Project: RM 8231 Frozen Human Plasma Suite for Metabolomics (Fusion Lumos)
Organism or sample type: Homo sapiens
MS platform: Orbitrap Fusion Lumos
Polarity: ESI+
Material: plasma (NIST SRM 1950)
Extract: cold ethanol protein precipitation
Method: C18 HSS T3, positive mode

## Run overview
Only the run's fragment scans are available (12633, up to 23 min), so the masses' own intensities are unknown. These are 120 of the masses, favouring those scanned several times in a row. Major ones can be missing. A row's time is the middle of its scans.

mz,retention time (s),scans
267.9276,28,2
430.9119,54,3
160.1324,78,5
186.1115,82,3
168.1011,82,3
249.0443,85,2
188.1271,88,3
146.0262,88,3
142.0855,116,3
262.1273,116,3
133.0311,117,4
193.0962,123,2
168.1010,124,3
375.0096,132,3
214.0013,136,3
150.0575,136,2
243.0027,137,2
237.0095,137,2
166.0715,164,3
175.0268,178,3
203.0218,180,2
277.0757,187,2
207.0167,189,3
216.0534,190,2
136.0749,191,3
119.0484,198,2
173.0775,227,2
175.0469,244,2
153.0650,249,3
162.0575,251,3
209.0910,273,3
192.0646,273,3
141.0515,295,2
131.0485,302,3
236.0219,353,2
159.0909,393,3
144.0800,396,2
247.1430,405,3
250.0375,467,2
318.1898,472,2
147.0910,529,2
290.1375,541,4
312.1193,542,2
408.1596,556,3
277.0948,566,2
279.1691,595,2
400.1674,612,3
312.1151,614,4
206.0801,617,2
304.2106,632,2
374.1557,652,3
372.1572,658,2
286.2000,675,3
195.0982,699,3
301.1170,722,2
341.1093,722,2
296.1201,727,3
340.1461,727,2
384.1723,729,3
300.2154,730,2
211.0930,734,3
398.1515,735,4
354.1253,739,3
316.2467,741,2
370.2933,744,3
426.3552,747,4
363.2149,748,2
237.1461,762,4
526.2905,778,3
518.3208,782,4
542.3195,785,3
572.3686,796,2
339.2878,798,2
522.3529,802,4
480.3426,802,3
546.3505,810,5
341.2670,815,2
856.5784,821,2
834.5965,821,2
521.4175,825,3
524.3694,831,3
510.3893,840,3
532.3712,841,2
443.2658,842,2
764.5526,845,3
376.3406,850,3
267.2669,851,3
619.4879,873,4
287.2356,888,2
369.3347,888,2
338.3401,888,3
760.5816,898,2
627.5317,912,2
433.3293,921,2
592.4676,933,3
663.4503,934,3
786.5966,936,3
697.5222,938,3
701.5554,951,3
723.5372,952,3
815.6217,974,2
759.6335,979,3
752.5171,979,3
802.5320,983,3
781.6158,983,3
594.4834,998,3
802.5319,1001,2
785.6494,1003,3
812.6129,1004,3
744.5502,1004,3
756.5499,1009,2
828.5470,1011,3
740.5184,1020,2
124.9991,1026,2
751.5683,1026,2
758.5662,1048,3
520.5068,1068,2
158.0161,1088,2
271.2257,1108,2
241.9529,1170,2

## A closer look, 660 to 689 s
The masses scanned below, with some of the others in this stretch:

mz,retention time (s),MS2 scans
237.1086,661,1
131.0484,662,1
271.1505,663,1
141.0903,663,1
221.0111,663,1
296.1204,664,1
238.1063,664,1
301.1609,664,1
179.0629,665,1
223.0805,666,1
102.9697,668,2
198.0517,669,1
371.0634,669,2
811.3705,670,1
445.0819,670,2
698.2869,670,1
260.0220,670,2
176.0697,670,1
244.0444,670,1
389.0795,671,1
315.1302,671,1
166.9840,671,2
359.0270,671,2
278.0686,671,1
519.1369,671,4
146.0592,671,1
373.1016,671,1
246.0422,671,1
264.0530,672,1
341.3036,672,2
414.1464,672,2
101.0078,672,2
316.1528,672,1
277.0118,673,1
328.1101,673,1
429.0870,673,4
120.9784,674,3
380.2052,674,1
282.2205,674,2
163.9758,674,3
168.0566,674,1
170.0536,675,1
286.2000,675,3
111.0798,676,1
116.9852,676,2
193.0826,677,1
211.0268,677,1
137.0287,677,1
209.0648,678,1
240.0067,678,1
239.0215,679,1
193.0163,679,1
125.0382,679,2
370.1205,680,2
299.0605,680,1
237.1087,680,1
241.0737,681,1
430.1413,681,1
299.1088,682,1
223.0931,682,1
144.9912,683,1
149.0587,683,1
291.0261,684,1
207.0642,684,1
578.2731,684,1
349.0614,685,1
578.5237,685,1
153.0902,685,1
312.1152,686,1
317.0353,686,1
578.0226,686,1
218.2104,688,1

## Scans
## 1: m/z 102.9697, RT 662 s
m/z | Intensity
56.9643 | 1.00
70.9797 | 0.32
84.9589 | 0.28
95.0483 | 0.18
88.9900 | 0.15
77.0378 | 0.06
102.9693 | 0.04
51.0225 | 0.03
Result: Reads as calcium adduct ion (CaCH3O3+). (p = 0.91)

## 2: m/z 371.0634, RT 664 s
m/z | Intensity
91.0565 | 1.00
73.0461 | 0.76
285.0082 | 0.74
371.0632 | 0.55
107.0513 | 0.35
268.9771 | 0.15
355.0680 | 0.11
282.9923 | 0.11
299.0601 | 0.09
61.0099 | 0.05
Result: Likely siloxane background ion. (p = 0.95)

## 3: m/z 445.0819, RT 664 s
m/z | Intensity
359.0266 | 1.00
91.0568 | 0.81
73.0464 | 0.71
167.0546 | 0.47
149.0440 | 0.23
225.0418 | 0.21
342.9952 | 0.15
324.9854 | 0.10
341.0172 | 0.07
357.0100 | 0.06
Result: Likely siloxane background ion. (p = 0.95)

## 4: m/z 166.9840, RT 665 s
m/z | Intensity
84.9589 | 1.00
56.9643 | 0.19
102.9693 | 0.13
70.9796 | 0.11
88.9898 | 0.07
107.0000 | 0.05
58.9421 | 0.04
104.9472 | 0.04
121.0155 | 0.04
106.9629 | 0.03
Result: Likely inorganic or metal-containing ion. (p = 0.80)

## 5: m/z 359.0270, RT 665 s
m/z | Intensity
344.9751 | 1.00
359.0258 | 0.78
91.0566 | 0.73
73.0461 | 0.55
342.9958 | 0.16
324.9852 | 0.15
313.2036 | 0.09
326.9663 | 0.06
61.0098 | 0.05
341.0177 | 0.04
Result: Ion formula C19H7N2O6+; adduct and structure open. Possibly formed in the source. Some main peaks are unassigned, so the spectrum may be mixed.

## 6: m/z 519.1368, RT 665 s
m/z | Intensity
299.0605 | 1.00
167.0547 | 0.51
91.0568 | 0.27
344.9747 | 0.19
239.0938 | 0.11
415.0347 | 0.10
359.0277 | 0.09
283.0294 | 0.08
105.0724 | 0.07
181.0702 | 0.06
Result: Likely siloxane background ion. (p = 0.95)

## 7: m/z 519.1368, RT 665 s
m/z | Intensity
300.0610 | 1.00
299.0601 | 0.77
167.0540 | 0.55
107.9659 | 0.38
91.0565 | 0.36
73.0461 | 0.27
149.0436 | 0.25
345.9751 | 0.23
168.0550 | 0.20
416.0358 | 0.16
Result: Likely siloxane background ion. (p = 0.95)

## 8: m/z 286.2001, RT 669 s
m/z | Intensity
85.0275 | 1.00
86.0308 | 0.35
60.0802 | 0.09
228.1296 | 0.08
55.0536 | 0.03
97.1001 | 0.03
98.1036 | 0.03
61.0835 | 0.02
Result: CAR 8:1, C15H27NO4, [M+H]+; acylcarnitine by its class-specific fragments.
Peak formulas, by exact mass:
85.0275: C4H5O2+
60.0802: C3H10N+

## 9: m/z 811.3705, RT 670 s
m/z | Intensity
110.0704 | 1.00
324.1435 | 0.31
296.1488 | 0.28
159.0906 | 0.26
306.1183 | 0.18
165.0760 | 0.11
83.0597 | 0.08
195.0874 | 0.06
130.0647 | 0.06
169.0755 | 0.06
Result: C37H51N10O11+; most likely C37H50N10O11 as [M+H]+. No structure assigned. (p = 0.84).
Peak formulas, by exact mass:
324.1435: C17H18N5O2+
296.1488: C16H18N5O+
169.0755: C11H9N2+
165.0760: C7H9N4O+
159.0906: C10H11N2+
130.0647: C9H8N+
110.0704: C5H8N3+
83.0597: C4H7N2+

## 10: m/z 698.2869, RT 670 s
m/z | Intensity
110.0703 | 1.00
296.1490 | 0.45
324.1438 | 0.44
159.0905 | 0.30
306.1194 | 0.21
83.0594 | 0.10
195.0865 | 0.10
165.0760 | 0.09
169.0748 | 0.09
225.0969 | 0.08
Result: C31H40N9O10+; most likely C31H39N9O10 as [M+H]+. No structure assigned. (p = 0.75). Class: Polypeptides.
Peak formulas, by exact mass:
324.1438: C17H18N5O2+
306.1194: C14H12N9+
296.1490: C16H18N5O+
225.0969: C9H13N4O3+
195.0865: C8H11N4O2+
169.0748: C11H9N2+
165.0760: C7H9N4O+
159.0905: C10H11N2+
110.0703: C5H8N3+
83.0594: C4H7N2+

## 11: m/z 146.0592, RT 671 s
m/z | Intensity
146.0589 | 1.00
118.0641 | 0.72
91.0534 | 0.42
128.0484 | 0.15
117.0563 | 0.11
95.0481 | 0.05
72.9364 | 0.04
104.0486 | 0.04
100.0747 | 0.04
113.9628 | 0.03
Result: Ion formula C9H8NO+; adduct and structure open. (p = 1.00).
Peak formulas, by exact mass:
146.0589: C9H8NO+ precursor
128.0484: C9H6N+
118.0641: C8H8N+
117.0563: C8H7N+•
104.0486: C7H6N+
91.0534: C7H7+

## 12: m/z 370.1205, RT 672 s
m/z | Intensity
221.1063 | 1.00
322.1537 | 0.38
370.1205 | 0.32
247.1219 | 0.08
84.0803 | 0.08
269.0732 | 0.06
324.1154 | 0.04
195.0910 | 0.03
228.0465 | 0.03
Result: C19H20N3O3S+; most likely C19H19N3O3S as [M+H]+. No structure assigned. (p = 0.98). Class: Benzothiazepines.
Possible structures for C19H19N3O3S [M+H]+ (probability):
O=C(O)CN1CCN(C2=Nc3ccccc3S(=O)c3ccccc32)CC1 (in silico), p=0.22
not listed, p=0.78
Peak formulas, by exact mass:
370.1205: C19H20N3O3S+ precursor
322.1537: C19H20N3O2+
269.0732: C15H13N2OS+
247.1219: C17H15N2+
221.1063: C15H13N2+
84.0803: C5H10N+

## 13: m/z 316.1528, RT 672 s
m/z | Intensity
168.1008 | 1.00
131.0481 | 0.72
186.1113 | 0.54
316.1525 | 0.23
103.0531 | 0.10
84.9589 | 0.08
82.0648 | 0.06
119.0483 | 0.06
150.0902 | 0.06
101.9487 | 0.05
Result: C18H22NO4+; most likely C18H21NO4 as [M+H]+. No structure assigned. (p = 0.99). Class: Cinnamic acids and derivatives.
Possible structures for C18H21NO4 [M+H]+ (probability):
CN1C2CCC1C(C(=O)O)C(OC(=O)C=Cc1ccccc1)C2, p=0.44
COC(=O)C1C2CCC(CC1OC(=O)C=Cc1ccccc1)N2 (in silico), p=0.03
not listed, p=0.53
Peak formulas, by exact mass:
316.1525: C18H22NO4+ precursor
186.1113: C9H16NO3+
168.1008: C9H14NO2+
150.0902: C9H12NO+
131.0481: C9H7O+
119.0483: C8H7O+
103.0531: C8H7+
82.0648: C5H8N+

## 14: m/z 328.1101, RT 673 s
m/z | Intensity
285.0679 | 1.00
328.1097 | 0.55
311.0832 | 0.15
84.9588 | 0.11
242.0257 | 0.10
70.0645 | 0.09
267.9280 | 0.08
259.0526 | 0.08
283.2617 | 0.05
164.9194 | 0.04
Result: C17H18N3O2S+; most likely C17H17N3O2S as [M+H]+. No structure assigned. (p = 0.87).
Peak formulas, by exact mass:
328.1097: C17H18N3O2S+ precursor
311.0832: C17H15N2O2S+
285.0679: C15H13N2O2S+
259.0526: C13H11N2O2S+
242.0257: C13H8NO2S+
70.0645: C4H8N+

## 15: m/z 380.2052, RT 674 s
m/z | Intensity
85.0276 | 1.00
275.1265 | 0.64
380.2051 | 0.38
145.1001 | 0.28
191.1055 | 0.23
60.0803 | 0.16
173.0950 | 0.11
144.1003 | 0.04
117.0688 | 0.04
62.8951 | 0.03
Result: Ion formula C20H30NO6+; adduct and structure open. (p = 1.00). Class: Fatty Acyls.
Peak formulas, by exact mass:
380.2051: C20H30NO6+ precursor
275.1265: C16H19O4+
191.1055: C12H15O2+
173.0950: C12H13O+
145.1001: C11H13+
85.0276: C4H5O2+
60.0803: C3H10N+

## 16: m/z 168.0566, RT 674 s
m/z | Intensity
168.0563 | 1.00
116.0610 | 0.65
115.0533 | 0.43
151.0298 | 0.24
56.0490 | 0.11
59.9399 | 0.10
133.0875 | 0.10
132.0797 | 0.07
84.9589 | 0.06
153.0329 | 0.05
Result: Tentative composition C9H11ClN+. (p = 0.70).
Peak formulas, by exact mass:
168.0563: C9H11ClN+ precursor
151.0298: C9H8Cl+
132.0797: C9H10N+
116.0610: C9H8+•
56.0490: C3H6N+

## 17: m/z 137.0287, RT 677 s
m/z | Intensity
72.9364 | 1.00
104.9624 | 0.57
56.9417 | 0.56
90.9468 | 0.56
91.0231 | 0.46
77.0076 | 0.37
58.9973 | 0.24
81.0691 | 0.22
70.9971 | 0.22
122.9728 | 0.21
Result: Precursor loses CH2O2 to 91.0231, C2H4O2 to 77.0076.

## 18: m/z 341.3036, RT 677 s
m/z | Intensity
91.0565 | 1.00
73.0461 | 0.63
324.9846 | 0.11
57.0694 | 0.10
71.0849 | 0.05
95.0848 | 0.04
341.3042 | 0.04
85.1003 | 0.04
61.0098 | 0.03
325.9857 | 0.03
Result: Ion formula C21H41O3+; adduct and structure open. A better scan would help confirm this. Some main peaks are unassigned, so the spectrum may be mixed.

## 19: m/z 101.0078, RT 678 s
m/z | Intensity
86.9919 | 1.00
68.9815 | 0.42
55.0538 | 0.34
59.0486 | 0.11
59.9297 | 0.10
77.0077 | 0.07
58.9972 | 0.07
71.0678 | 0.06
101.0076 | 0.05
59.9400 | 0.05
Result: Reads as magnesium adduct ion (MgC2H5O3+). (p = 0.97)

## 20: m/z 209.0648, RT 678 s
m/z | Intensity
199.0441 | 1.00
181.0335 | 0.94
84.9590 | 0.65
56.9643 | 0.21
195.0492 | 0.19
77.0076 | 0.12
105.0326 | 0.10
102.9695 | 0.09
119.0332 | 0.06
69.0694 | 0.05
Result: Precursor loses C2H4 to 181.0335. Small ions: 119.0332 C4H7O4+.

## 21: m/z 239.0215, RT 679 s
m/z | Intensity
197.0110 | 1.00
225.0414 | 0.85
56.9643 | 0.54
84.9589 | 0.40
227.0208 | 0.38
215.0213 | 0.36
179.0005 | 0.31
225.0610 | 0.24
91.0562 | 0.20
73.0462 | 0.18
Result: Reads as calcium adduct ion (CaC9H11O5+). (p = 0.55)

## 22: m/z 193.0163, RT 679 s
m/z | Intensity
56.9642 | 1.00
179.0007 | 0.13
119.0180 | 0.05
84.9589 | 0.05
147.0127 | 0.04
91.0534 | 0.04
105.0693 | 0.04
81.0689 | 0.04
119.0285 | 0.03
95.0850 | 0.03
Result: Reads as calcium adduct ion (CaC8H9O3+). A better scan would help confirm this. (p = 0.70)

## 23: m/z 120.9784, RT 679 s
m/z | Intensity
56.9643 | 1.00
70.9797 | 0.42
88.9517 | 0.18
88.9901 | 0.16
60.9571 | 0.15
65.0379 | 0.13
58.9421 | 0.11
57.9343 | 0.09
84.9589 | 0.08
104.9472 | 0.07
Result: Likely inorganic or metal-containing ion. A better scan would help confirm this. (p = 0.78)

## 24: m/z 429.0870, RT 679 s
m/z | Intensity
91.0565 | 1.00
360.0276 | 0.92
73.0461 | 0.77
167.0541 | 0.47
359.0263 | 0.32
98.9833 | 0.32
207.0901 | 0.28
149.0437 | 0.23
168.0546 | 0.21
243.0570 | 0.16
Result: Likely siloxane background ion. A better scan would help confirm this. (p = 0.93)

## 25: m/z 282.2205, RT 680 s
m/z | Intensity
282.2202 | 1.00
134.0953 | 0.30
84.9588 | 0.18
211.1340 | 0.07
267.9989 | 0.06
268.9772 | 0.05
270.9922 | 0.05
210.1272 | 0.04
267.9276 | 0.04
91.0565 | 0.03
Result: Ion formula C20H28N+; adduct and structure open.

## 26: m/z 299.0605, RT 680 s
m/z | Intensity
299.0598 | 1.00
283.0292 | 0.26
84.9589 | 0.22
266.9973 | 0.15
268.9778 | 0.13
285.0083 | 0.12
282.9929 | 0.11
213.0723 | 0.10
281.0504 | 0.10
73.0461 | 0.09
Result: No confident match or formula.

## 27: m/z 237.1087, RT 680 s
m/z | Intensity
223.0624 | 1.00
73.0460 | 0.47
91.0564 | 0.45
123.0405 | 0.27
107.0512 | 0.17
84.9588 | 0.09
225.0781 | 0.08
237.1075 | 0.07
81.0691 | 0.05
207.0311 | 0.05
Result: Likely siloxane background ion. (p = 0.95)

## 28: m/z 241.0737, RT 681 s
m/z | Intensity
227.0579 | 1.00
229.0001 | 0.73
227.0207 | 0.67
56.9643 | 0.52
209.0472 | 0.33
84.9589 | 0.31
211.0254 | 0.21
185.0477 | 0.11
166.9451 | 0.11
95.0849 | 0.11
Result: Precursor loses CH4O to 209.0472. Small ions: 95.0849 C7H11+.

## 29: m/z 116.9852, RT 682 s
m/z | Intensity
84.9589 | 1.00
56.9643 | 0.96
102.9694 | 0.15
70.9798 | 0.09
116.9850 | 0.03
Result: Likely inorganic or metal-containing ion. (p = 0.80)

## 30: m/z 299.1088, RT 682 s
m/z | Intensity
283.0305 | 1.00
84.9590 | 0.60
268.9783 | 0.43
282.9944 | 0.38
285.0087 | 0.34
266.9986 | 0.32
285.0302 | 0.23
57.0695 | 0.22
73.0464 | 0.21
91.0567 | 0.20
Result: Tentative composition C12H20NaO7+. This spectrum alone may not be enough to confirm it.

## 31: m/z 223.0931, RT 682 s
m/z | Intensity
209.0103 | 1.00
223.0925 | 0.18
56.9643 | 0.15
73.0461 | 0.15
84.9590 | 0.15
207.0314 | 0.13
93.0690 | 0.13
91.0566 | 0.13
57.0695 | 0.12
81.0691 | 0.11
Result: C10H16NaO4+; most likely C10H16O4 as [M+Na]+. No structure assigned. Some main peaks are unassigned, so the spectrum may be mixed.

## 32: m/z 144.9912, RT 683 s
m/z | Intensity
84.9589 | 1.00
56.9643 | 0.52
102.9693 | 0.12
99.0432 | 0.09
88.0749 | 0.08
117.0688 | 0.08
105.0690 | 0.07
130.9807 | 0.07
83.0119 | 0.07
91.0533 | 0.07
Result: Small ions: 83.0119 C4H3O2+.

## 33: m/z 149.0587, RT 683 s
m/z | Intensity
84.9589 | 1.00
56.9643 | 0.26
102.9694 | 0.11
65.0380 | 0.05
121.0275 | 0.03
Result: Tentative composition C9H9O2+. This spectrum alone may not be enough to confirm it. Some main peaks are unassigned, so the spectrum may be mixed.

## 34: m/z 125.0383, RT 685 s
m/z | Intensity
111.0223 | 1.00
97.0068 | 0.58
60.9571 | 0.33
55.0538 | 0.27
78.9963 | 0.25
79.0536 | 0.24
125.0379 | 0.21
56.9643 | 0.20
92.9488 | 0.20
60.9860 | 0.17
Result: Precursor loses C2H4 to 97.0068, C2H6O to 78.9963.

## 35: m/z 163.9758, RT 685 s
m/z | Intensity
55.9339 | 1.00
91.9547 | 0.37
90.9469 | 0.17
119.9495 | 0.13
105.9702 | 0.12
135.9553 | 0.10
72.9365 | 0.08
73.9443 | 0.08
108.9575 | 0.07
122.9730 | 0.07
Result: Likely inorganic or metal-containing ion. (p = 0.80)

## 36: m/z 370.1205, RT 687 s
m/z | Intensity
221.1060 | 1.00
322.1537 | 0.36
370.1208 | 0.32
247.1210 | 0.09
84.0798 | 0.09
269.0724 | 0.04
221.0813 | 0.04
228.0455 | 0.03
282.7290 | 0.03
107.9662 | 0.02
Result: C19H20N3O3S+; most likely C19H19N3O3S as [M+H]+. No structure assigned. (p = 0.97). Class: Benzothiazepines.
Possible structures for C19H19N3O3S [M+H]+ (probability):
O=C(O)CN1CCN(C2=Nc3ccccc3S(=O)c3ccccc32)CC1 (in silico), p=0.22
not listed, p=0.78
Peak formulas, by exact mass:
370.1208: C19H20N3O3S+ precursor
269.0724: C15H13N2OS+
247.1210: C17H15N2+
221.1060: C15H13N2+
84.0798: C5H10N+

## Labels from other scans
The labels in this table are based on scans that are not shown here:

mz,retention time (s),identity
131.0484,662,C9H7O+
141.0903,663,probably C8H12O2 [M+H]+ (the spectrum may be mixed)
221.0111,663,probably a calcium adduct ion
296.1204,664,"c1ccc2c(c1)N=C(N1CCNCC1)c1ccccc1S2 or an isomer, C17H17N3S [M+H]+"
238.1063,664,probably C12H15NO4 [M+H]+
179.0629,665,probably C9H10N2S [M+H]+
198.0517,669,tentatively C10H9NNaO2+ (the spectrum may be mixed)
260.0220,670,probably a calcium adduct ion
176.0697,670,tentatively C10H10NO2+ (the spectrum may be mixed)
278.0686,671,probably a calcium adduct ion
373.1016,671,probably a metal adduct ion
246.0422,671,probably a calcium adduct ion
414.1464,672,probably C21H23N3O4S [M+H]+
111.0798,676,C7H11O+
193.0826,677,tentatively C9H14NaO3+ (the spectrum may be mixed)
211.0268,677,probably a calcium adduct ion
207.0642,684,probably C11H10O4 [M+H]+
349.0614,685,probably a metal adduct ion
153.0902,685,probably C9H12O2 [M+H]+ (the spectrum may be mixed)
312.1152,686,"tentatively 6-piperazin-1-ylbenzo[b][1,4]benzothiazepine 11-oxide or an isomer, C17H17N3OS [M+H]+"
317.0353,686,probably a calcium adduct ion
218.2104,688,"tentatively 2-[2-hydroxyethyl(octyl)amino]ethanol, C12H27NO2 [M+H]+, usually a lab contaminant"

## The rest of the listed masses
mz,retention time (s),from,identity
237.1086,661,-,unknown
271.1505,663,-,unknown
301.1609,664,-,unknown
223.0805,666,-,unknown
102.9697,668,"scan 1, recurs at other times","probably a calcium adduct ion (perhaps background, or a peak's tail)"
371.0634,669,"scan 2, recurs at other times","probably a siloxane background ion (perhaps background, or a peak's tail)"
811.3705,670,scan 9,probably C37H50N10O11 [M+H]+
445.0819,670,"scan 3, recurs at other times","probably a siloxane background ion (perhaps background, or a peak's tail)"
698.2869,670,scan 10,probably C31H39N9O10 [M+H]+
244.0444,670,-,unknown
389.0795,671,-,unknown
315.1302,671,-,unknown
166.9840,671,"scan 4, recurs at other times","probably an inorganic or metal-containing ion (perhaps background, or a peak's tail)"
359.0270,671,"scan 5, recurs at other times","probably C19H7N2O6+ (the spectrum may be mixed) (perhaps background, or a peak's tail)"
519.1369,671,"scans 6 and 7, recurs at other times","probably a siloxane background ion (perhaps background, or a peak's tail)"
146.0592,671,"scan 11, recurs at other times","C9H8NO+ (perhaps background, or a peak's tail)"
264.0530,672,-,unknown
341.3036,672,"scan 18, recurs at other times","probably C21H41O3+ (the spectrum may be mixed) (perhaps background, or a peak's tail)"
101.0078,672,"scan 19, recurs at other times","probably a magnesium adduct ion (perhaps background, or a peak's tail)"
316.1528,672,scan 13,probably C18H21NO4 [M+H]+
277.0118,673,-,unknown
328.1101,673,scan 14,probably C17H17N3O2S [M+H]+
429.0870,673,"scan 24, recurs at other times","probably a siloxane background ion (perhaps background, or a peak's tail)"
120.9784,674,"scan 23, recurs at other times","probably an inorganic or metal-containing ion (perhaps background, or a peak's tail)"
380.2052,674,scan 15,C20H30NO6+
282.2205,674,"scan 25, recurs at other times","probably C20H28N+ (perhaps background, or a peak's tail)"
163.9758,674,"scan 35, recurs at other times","probably an inorganic or metal-containing ion (perhaps background, or a peak's tail)"
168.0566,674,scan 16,tentatively C9H11ClN+
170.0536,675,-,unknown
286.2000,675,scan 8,"CAR 8:1, C15H27NO4 [M+H]+"
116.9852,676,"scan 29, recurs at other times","probably an inorganic or metal-containing ion (perhaps background, or a peak's tail)"
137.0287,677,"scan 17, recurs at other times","unknown (perhaps background, or a peak's tail)"
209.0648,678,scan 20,unknown
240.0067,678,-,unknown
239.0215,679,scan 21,probably a calcium adduct ion
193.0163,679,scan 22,probably a calcium adduct ion
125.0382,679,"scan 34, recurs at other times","unknown (perhaps background, or a peak's tail)"
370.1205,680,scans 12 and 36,probably C19H19N3O3S [M+H]+
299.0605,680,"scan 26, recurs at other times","unknown (perhaps background, or a peak's tail)"
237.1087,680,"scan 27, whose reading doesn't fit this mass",unknown
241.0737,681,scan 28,unknown
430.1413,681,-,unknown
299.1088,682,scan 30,tentatively C12H20NaO7+
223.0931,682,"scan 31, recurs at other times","probably C10H16O4 [M+Na]+ (the spectrum may be mixed) (perhaps background, or a peak's tail)"
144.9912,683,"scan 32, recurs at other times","unknown (perhaps background, or a peak's tail)"
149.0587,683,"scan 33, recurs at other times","tentatively C9H9O2+ (the spectrum may be mixed) (perhaps background, or a peak's tail)"
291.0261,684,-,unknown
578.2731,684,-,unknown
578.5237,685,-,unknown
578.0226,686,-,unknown